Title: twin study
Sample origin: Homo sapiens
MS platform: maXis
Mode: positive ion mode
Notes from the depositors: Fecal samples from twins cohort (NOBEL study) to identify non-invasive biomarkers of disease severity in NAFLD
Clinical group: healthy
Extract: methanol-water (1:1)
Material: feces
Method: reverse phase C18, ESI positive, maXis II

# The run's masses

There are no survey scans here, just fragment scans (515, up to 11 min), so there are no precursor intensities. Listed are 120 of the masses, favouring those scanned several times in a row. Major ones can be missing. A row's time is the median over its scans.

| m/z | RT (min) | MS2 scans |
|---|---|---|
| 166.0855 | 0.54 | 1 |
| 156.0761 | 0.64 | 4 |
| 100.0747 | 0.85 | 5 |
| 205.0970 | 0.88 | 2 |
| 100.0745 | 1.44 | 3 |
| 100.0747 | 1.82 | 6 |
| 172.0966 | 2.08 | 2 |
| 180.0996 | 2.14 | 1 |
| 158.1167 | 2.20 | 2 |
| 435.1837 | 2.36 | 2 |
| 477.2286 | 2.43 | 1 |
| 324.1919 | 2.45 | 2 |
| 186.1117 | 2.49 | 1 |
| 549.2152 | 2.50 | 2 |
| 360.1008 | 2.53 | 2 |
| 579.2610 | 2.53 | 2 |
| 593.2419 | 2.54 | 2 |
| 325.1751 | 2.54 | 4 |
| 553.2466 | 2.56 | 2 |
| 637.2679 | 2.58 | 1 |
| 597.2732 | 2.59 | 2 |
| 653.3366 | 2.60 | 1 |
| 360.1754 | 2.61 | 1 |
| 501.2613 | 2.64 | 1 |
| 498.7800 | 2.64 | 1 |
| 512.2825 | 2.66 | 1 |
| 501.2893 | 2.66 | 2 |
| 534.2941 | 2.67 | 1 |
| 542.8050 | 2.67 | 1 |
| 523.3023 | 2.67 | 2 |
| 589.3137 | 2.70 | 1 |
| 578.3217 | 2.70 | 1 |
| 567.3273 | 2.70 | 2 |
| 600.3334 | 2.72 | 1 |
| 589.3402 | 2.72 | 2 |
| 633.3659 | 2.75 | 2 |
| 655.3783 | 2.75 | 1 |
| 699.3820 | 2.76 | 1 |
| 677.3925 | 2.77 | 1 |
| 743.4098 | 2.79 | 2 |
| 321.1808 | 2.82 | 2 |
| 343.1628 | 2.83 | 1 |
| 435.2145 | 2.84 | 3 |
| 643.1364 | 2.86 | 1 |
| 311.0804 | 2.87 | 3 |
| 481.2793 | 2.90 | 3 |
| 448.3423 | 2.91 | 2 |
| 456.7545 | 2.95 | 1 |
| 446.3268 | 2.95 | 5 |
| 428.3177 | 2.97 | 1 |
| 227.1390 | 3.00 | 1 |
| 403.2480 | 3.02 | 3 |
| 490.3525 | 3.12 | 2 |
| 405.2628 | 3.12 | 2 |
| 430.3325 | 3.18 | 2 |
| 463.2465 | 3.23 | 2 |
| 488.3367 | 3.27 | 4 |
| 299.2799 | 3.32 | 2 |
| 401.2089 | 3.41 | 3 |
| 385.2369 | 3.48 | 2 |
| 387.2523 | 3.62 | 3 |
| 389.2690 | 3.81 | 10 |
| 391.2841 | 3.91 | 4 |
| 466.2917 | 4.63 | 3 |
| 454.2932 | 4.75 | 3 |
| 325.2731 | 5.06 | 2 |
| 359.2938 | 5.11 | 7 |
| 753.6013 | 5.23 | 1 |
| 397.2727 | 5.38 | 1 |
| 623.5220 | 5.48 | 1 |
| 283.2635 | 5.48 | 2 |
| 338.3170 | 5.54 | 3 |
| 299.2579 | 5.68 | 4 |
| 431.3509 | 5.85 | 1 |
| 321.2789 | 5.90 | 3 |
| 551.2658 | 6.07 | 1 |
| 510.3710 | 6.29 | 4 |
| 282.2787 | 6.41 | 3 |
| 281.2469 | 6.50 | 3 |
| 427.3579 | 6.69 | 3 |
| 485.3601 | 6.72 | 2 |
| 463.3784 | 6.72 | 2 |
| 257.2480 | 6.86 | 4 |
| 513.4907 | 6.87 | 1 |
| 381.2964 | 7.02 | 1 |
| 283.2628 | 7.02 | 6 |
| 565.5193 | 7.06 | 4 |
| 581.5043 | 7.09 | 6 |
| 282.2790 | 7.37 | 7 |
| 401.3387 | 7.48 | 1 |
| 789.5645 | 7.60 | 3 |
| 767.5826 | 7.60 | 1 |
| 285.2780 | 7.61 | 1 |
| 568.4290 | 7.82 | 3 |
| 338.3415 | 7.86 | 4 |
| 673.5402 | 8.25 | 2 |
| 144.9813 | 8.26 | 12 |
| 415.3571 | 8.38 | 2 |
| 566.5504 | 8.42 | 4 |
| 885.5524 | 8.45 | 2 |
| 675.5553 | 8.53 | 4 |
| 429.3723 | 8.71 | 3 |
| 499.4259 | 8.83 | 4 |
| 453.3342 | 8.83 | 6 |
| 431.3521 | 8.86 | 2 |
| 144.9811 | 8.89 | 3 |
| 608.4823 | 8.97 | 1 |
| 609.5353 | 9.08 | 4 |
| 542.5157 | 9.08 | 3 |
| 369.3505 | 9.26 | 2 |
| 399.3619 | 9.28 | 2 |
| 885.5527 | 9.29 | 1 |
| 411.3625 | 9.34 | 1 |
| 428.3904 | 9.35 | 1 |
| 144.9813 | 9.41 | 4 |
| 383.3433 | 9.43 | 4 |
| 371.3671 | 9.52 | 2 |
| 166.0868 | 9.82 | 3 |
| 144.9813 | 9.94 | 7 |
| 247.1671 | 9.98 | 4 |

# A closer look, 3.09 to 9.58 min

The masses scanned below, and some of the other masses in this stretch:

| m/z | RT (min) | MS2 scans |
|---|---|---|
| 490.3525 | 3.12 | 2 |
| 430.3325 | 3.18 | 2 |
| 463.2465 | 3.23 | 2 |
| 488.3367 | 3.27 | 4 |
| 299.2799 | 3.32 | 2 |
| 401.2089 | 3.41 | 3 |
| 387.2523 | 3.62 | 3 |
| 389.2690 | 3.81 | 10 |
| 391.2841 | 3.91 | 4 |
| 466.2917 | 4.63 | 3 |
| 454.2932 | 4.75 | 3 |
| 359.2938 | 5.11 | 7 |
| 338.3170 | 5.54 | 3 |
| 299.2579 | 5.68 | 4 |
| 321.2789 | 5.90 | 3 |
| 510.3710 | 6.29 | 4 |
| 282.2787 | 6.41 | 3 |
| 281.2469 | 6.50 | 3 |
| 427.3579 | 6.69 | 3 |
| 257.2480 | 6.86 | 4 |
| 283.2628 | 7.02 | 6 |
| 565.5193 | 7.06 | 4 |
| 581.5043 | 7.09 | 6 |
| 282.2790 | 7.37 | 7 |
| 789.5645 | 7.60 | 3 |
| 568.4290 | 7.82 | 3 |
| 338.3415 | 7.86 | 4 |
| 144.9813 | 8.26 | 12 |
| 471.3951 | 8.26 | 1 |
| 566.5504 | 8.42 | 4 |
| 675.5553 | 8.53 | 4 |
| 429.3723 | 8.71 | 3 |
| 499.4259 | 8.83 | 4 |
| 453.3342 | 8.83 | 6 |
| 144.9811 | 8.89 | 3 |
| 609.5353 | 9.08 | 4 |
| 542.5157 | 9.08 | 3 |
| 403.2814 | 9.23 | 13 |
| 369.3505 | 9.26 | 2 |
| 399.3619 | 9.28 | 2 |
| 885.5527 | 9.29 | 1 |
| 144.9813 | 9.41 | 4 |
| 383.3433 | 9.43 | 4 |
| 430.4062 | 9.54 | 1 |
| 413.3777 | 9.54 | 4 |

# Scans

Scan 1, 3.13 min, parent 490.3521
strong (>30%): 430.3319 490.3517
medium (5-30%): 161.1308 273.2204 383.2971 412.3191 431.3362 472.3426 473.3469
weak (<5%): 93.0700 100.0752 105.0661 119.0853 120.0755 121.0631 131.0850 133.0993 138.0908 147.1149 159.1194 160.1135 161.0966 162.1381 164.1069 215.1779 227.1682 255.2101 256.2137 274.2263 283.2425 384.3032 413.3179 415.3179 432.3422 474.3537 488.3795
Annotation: Assigned product ions: 430.3319 C27H44NO3+, 273.2204 C19H29O+. Likely formula C29H47NO5 ([M+H]+, ion C29H48NO5+). Likely class: Steroids and steroid derivatives.
Structure candidates for C29H47NO5 [M+H]+, most likely first:
- 15% CC(=O)OC1CC(CO)CNC12OC1CC3C4CCC5CC(O)CCC5(C)C4CCC3(C)C1C2C (in silico)
- 3% CC(=O)OC1CCC2(C)C(CCC3C2CCC2(C)C3CC3OC4(NCC(CO)CC4O)C(C)C32)C1 (in silico)
- 82% none of these

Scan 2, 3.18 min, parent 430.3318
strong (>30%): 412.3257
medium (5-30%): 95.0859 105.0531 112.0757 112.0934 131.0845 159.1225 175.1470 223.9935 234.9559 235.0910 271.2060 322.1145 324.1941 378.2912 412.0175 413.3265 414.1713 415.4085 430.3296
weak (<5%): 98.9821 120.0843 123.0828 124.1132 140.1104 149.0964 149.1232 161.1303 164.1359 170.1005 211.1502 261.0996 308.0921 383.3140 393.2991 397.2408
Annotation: Tentative composition C27H44NO3+.

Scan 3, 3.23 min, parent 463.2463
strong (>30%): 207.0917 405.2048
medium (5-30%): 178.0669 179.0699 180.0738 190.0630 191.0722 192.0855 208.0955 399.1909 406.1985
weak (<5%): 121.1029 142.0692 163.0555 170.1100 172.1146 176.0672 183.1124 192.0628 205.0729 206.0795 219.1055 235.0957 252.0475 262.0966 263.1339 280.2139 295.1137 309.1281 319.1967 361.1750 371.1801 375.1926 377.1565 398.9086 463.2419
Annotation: Formula candidates: C21H39N2O7S+, score 0.11.

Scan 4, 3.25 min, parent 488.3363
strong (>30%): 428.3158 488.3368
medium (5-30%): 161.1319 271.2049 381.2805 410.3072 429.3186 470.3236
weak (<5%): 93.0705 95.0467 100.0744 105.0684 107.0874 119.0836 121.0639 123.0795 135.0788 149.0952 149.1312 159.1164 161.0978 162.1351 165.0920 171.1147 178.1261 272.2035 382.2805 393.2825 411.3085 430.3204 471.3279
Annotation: Peaks explained: 470.3236 C29H44NO4+, 428.3158 C27H42NO3+, 271.2049 C19H27O+, 161.1319 C12H17+. Likely formula C29H45NO5 ([M+H]+, ion C29H46NO5+).

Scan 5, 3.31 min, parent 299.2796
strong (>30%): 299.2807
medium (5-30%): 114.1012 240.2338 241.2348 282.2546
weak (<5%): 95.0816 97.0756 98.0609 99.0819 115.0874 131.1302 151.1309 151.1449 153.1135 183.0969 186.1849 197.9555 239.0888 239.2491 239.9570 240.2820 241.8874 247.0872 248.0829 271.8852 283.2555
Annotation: Fragments with one fitting formula: 114.1012 C5H12N3+, 97.0756 C5H9N2+.

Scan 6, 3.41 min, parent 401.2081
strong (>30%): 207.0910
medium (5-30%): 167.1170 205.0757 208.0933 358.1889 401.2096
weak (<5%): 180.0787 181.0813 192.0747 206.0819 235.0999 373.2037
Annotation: Fragment formulas: 207.0910 C14H11N2+, 205.0757 C14H9N2+, 167.1170 C9H15N2O+. Likely formula C23H24N6O ([M+H]+, ion C23H25N6O+).
Structure candidates for C23H24N6O [M+H]+, most likely first:
- 7% CCCCc1nc(C)cc(=O)n1Cc1ccc(-c2ccccc2-c2nn[nH]n2)cc1
- 6% CCCc1nc(CC)c(C=O)n1Cc1ccc(-c2ccccc2-c2nn[nH]n2)cc1
- 3% C=CCCC1=NC(=O)C(C)(C)N1Cc1ccc(-c2ccccc2-c2nn[nH]n2)cc1
- 84% none of these

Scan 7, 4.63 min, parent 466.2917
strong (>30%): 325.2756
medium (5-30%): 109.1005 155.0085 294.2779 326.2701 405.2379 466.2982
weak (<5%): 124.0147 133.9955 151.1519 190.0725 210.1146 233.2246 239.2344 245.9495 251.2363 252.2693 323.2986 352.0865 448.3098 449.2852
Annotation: Assigned ions: 405.2379 C20H38O6P+, 294.2779 C19H36NO+, 109.1005 C8H13+. [M+H]+ of LPE 17:1, C22H44NO7P (rule-based lipid annotation).

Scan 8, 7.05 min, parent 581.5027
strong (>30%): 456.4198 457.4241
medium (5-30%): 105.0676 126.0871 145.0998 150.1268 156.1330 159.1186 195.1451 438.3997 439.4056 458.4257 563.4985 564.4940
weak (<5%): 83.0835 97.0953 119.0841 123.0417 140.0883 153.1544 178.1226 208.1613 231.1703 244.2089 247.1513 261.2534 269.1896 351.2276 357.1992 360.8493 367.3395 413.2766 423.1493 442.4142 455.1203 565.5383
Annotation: Fragments with one fitting formula: 150.1268 C10H16N+, 145.0998 C11H13+.

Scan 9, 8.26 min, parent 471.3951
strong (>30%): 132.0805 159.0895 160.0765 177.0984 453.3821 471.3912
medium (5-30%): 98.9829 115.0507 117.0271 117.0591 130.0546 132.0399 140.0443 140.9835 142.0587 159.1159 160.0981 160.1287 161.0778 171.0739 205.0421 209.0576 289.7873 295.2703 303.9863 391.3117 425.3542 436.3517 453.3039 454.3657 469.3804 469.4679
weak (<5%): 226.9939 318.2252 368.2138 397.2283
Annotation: Precursor loses H2O to 453.3821. Fragment formulas: 454.3657 C30H48NO2+, 453.3821 C30H49N2O+, 132.0805 C9H10N+. Composition C30H51N2O2+; not identified further.

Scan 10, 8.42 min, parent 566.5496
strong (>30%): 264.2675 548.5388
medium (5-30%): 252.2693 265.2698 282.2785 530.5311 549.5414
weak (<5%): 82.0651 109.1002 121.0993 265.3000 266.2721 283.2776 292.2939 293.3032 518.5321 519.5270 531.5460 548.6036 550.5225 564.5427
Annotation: [M+H]+ of Cer 18:1;O2/18:0, C36H71NO3 (rule-based lipid annotation). Double-bond positions are not determined.

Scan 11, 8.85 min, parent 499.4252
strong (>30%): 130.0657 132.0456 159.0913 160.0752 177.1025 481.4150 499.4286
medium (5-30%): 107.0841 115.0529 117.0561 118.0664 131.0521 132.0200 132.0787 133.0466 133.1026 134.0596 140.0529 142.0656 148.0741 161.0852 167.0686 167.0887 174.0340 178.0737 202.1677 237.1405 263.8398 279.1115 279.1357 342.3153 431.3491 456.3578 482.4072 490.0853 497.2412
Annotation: Losses: H2O (water) to 481.4150. Characteristic ions: 130.0657 indolylmethyl (quinolinium). [M+H]+ of C32H54N2O2. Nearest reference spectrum N-behenoyl-5-hydroxytryptamide, CCCCCCCCCCCCCCCCCCCCCC(=O)NCCc1c[nH]c2ccc(O)cc12; the fit is partial, so an isomer is as likely. Chain, branch and double-bond positions are not determined.

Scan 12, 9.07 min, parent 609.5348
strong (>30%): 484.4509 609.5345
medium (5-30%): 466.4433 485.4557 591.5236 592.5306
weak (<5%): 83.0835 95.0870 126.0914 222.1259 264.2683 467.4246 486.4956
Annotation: Formula candidates: C40H69N2O2+, score 0.80. If right, neutral C40H68N2O2, [M+H]+.

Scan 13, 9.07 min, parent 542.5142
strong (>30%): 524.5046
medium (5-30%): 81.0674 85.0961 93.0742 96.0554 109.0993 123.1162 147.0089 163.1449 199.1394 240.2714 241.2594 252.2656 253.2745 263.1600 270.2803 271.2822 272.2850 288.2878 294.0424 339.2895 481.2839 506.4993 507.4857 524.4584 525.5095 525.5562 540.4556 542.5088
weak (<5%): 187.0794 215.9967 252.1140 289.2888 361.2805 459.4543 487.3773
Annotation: Precursor loses H2O to 524.5046. Likely formula C33H67NO4 ([M+H]+, ion C33H68NO4+). Likely class: Sphingolipids.

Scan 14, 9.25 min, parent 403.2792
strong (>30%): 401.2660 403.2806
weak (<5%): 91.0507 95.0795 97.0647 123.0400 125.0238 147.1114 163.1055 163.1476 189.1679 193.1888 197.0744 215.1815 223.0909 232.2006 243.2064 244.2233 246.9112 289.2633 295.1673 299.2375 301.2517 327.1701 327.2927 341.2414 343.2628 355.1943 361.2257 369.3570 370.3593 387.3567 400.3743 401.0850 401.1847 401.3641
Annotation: Fragments with one fitting formula: 147.1114 C6H15N2O2+, 125.0238 C6H5O3+.

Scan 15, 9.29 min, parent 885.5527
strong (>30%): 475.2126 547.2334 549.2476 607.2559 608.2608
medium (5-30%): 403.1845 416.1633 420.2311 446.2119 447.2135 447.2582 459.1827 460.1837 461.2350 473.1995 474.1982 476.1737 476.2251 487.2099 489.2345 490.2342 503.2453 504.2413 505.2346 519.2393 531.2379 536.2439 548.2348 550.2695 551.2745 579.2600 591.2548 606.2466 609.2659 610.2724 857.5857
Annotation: Assigned product ions: 607.2559 C35H35N4O6+, 547.2334 C33H31N4O4+. Tentative composition C55H73N4O6+.
Structure candidates for C55H72N4O6 [M+H]+, most likely first:
- 37% Pheophytin-b, C=Cc1c(C)c2cc3nc(c4c5[nH]c(cc6nc(cc1[nH]2)C(C=O)=C6CC)c(C)c5C(=O)C4C(=O)OC)C(CCC(=O)OCC=C(C)CCCC(C)CCCC(C)CCCC(C)C)C3C
- 9% C=CC1=C(C)c2cc3[nH]c(c4c5nc(cc6[nH]c(cc1n2)c(C=O)c6CC)C(C)=C5C(=O)C4C(=O)OC)C(CCC(=O)OCC=C(C)CCCC(C)CCCC(C)CCCC(C)C)C3C
- 3% C=Cc1c(C=O)c2cc3nc(c4c5[nH]c(cc6nc(cc1[nH]2)C(C)=C6CC)c(C)c5C(=O)C4C(=O)OC)C(CCC(=O)OCC=C(C)CCCC(C)CCCC(C)CCCC(C)C)C3C
- 51% none of these

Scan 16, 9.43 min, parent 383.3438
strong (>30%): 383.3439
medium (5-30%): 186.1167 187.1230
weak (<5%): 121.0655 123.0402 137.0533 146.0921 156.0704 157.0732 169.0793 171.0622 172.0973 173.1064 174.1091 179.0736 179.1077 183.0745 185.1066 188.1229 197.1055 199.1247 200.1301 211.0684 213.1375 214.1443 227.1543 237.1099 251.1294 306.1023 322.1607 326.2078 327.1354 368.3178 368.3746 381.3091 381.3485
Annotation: Fragments with one fitting formula: 173.1064 C11H13N2+.

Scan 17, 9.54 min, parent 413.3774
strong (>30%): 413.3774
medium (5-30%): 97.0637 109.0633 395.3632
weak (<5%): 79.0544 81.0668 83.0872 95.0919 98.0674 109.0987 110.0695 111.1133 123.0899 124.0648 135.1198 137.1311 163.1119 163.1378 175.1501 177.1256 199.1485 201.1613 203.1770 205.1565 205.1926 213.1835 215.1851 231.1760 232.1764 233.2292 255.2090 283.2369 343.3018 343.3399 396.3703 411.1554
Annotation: Fragment formulas: 395.3632 C29H47+, 163.1119 C11H15O+, 97.0637 C6H9O+, 79.0544 C6H7+. Composition C29H49O+; not identified further. Likely class: Steroids and steroid derivatives.
Structure candidates for C29H48O [M+H]+, most likely first:
- 10% CCC1CC2=CC(=O)CCC2(C)C2CCC3(C)C(C(C)CCCC(C)C)CCC3C12
- 7% CC(C)CCCC(C)C1CCC2C3C(CCC12C)C1(C)CCC(=O)C=C1CC3(C)C
- 83% none of these

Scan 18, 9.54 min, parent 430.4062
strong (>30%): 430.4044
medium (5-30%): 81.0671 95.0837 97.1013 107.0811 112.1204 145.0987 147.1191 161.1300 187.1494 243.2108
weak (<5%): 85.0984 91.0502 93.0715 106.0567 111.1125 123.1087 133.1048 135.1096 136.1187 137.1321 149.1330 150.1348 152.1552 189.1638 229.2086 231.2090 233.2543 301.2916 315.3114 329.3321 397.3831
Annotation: Fragments with one fitting formula: 149.1330 C11H17+, 137.1321 C10H17+, 107.0811 C3H11N2O2+, 97.1013 C7H13+.

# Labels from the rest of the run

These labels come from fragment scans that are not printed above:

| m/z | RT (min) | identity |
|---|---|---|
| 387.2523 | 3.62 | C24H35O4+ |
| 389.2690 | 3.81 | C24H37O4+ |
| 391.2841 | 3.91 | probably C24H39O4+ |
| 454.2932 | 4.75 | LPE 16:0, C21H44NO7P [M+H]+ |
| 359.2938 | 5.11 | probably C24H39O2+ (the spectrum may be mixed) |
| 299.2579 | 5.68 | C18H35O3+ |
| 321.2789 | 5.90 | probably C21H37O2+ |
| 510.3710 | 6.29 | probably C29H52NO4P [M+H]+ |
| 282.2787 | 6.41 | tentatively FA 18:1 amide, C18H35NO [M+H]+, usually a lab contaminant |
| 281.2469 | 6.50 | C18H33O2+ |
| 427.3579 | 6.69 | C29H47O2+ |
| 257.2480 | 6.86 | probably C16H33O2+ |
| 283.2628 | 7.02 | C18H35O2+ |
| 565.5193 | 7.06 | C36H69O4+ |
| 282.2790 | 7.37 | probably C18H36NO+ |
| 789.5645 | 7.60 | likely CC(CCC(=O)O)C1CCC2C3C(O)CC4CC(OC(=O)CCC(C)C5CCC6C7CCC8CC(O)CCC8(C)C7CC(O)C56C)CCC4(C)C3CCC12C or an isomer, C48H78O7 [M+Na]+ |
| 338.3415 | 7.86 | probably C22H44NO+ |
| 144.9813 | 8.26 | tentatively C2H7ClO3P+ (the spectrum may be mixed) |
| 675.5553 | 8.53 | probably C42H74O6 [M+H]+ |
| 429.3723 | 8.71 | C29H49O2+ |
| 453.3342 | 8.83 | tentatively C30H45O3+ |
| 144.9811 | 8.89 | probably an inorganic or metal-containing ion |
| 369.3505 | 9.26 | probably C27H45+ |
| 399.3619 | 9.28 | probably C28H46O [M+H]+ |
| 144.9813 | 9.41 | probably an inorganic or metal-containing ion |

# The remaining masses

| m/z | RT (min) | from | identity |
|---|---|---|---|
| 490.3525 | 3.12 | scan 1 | probably C29H47NO5 [M+H]+ |
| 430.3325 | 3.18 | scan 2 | tentatively C27H44NO3+ |
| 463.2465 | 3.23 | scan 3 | unknown |
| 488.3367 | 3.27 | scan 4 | probably C29H45NO5 [M+H]+ |
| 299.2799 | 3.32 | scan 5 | unknown |
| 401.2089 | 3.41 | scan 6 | probably C23H24N6O [M+H]+ |
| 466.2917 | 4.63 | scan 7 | LPE 17:1, C22H44NO7P [M+H]+ |
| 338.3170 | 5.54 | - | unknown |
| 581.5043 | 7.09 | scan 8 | unknown |
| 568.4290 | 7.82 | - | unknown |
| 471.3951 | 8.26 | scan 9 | probably C30H51N2O2+ |
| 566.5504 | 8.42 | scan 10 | Cer 18:1;O2/18:0, C36H71NO3 [M+H]+ |
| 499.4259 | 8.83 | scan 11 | tentatively N-behenoyl-5-hydroxytryptamide or an isomer, C32H54N2O2 [M+H]+ |
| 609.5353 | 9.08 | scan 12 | unknown |
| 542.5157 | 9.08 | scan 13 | probably C33H67NO4 [M+H]+ |
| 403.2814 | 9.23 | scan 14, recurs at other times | unknown (perhaps background, or a peak's tail) |
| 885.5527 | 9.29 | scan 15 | tentatively C55H73N4O6+ |
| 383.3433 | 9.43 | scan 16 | unknown |
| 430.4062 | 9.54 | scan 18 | unknown |
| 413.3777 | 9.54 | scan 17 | C29H49O+ |